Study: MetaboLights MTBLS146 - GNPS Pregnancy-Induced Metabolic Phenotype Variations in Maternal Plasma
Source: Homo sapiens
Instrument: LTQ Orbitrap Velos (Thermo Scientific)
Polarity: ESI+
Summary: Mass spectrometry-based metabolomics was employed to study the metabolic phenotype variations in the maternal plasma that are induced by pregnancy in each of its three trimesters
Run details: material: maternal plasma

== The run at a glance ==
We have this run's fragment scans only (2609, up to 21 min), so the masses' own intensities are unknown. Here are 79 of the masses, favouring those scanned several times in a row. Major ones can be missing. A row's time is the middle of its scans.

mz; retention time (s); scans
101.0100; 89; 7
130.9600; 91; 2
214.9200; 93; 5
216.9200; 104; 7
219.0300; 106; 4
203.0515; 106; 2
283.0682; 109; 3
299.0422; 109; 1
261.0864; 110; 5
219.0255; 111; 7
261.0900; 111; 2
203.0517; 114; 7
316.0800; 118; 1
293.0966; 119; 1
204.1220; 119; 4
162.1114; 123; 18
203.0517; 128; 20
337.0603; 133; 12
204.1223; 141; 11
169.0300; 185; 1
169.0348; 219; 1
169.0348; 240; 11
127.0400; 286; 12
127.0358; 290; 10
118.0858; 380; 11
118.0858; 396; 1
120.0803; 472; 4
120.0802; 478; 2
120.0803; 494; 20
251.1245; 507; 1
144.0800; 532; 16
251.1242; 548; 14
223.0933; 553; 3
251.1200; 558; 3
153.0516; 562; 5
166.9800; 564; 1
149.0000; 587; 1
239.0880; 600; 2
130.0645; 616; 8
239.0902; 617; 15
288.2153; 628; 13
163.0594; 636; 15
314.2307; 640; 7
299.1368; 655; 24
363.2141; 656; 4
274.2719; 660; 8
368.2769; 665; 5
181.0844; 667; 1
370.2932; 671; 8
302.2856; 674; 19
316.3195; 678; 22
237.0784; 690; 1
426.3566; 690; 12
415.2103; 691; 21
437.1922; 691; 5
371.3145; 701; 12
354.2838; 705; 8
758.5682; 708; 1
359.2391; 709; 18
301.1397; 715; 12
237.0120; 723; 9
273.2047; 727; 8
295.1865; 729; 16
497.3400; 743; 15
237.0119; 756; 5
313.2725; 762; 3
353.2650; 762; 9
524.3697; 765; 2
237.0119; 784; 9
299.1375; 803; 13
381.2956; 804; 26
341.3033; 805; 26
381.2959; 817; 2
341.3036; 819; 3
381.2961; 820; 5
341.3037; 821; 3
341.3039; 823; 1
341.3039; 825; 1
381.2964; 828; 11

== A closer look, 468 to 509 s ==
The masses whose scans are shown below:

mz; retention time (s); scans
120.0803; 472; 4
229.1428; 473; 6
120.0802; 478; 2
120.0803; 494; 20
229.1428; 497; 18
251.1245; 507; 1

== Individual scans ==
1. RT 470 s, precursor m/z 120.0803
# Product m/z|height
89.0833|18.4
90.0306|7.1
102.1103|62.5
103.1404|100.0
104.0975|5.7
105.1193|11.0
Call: Tentative composition C8H10N+. This scan alone may not settle the call. Some main peaks are unassigned, so the spectrum may be mixed.

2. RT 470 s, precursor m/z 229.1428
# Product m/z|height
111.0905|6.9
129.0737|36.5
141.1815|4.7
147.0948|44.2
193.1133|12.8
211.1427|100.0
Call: Tentative composition C12H21O4+. This scan alone may not settle the call. Some main peaks are unassigned, so the spectrum may be mixed.

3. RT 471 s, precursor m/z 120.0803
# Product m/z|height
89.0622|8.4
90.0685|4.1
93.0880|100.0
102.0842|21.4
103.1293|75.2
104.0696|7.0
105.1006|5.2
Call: Tentative composition C8H10N+. This scan alone may not settle the call. Some main peaks are unassigned, so the spectrum may be mixed.

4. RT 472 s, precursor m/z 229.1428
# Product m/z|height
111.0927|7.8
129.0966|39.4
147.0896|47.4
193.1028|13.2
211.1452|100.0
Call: Tentative composition C12H21O4+. This scan alone may not settle the call. Some main peaks are unassigned, so the spectrum may be mixed.

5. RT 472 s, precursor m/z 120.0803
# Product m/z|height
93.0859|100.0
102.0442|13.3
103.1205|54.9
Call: Tentative composition C8H10N+. This scan alone may not settle the call. Some main peaks are unassigned, so the spectrum may be mixed.

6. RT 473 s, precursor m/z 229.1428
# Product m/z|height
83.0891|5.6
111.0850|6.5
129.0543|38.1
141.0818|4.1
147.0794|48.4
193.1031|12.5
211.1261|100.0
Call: Tentative composition C12H21O4+. This scan alone may not settle the call. Some main peaks are unassigned, so the spectrum may be mixed.

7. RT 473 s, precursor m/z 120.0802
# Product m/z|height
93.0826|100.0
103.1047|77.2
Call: Tentative composition C8H10N+. This scan alone may not settle the call. Some main peaks are unassigned, so the spectrum may be mixed.

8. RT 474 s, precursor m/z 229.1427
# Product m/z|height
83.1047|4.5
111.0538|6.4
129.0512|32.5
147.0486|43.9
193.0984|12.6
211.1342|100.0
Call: Composition C12H21O4+; not identified further. This scan alone may not settle the call. (p = 0.91).
Assigned peaks:
- 211.1342 C12H19O3+ loss of H2O

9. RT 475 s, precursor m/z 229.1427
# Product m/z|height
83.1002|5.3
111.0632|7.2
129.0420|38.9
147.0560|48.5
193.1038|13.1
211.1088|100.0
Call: Tentative composition C12H21O4+. This scan alone may not settle the call. Some main peaks are unassigned, so the spectrum may be mixed.

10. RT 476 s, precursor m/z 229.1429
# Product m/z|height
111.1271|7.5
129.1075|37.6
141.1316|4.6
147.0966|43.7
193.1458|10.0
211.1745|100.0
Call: Tentative composition C12H21O4+. This scan alone may not settle the call. Some main peaks are unassigned, so the spectrum may be mixed.

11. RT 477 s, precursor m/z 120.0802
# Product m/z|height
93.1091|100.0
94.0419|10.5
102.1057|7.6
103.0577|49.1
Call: Composition C8H10N+; not identified further. This scan alone may not settle the call. Some main peaks are unassigned, so the spectrum may be mixed.

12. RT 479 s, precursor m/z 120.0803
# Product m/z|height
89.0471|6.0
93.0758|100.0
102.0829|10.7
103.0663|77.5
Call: Tentative composition C8H10N+. This scan alone may not settle the call. Some main peaks are unassigned, so the spectrum may be mixed.

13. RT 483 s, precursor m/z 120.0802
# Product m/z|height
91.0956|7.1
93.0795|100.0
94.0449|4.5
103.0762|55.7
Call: Tentative composition C8H10N+. This scan alone may not settle the call. Some main peaks are unassigned, so the spectrum may be mixed.

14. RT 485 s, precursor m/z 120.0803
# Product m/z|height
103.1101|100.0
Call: Tentative composition C8H10N+. This scan alone may not settle the call. Some main peaks are unassigned, so the spectrum may be mixed.

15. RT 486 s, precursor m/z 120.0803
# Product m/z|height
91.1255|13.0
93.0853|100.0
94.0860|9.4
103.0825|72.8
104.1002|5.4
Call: Tentative composition C8H10N+. This scan alone may not settle the call. Some main peaks are unassigned, so the spectrum may be mixed.

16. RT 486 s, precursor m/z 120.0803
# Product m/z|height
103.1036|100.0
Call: Tentative composition C8H10N+. This scan alone may not settle the call. Some main peaks are unassigned, so the spectrum may be mixed.

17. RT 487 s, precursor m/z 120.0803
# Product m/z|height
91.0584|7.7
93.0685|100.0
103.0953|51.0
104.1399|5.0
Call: Tentative composition C8H10N+. This scan alone may not settle the call. (p = 0.79).
Assigned peaks:
- 93.0685 C7H9+ loss of HCN

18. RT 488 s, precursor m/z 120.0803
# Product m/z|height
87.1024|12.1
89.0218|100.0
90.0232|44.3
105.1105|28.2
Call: Tentative composition C8H10N+. This scan alone may not settle the call. Some main peaks are unassigned, so the spectrum may be mixed.

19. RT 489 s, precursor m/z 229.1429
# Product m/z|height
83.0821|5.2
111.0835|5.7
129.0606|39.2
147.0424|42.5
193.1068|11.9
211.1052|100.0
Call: Tentative composition C12H21O4+. This scan alone may not settle the call. Some main peaks are unassigned, so the spectrum may be mixed.

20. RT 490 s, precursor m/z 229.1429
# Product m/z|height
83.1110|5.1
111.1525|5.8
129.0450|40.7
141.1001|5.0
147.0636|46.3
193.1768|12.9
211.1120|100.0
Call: Tentative composition C12H21O4+. This scan alone may not settle the call. Some main peaks are unassigned, so the spectrum may be mixed.

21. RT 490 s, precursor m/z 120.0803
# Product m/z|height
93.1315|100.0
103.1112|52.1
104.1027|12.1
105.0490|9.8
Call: Tentative composition C8H10N+. This scan alone may not settle the call. Some main peaks are unassigned, so the spectrum may be mixed.

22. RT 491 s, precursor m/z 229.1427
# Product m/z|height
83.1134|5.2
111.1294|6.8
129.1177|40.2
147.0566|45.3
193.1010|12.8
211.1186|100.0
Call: Composition C12H21O4+; not identified further. This scan alone may not settle the call. Some main peaks are unassigned, so the spectrum may be mixed.

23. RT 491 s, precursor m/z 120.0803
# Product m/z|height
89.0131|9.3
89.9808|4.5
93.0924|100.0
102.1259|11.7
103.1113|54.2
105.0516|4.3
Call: Tentative composition C8H10N+. This scan alone may not settle the call. Some main peaks are unassigned, so the spectrum may be mixed.

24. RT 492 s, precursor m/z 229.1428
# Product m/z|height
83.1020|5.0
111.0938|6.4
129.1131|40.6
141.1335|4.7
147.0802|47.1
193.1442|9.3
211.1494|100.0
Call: Tentative composition C12H21O4+. This scan alone may not settle the call. Some main peaks are unassigned, so the spectrum may be mixed.

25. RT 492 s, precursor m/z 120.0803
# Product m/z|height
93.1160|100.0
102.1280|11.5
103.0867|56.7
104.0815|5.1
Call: Tentative composition C8H10N+. This scan alone may not settle the call. Some main peaks are unassigned, so the spectrum may be mixed.

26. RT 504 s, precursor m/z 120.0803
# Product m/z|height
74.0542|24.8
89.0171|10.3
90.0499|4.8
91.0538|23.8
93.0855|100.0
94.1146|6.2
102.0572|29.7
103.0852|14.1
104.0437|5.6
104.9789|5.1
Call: Tentative composition C8H10N+. This scan alone may not settle the call. Some main peaks are unassigned, so the spectrum may be mixed.

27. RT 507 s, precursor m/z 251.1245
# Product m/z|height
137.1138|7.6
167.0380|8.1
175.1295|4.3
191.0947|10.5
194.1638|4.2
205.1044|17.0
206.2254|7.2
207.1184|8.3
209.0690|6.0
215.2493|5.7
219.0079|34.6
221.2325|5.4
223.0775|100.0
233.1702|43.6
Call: Composition C12H20NaO4+; not identified further. Another ion of the same compound would help confirm this. Some main peaks are unassigned, so the spectrum may be mixed.

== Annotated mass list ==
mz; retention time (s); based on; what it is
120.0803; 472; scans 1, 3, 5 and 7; tentatively C8H10N+ (the spectrum may be mixed)
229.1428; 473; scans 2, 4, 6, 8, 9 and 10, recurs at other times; tentatively C12H21O4+ (the spectrum may be mixed) (perhaps background, or a peak's tail)
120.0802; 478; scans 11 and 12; probably C8H10N+ (the spectrum may be mixed)
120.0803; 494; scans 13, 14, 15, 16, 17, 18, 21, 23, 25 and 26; tentatively C8H10N+ (the spectrum may be mixed)
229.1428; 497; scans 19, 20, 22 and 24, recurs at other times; tentatively C12H21O4+ (the spectrum may be mixed) (perhaps background, or a peak's tail)
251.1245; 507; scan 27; probably C12H20NaO4+ (the spectrum may be mixed)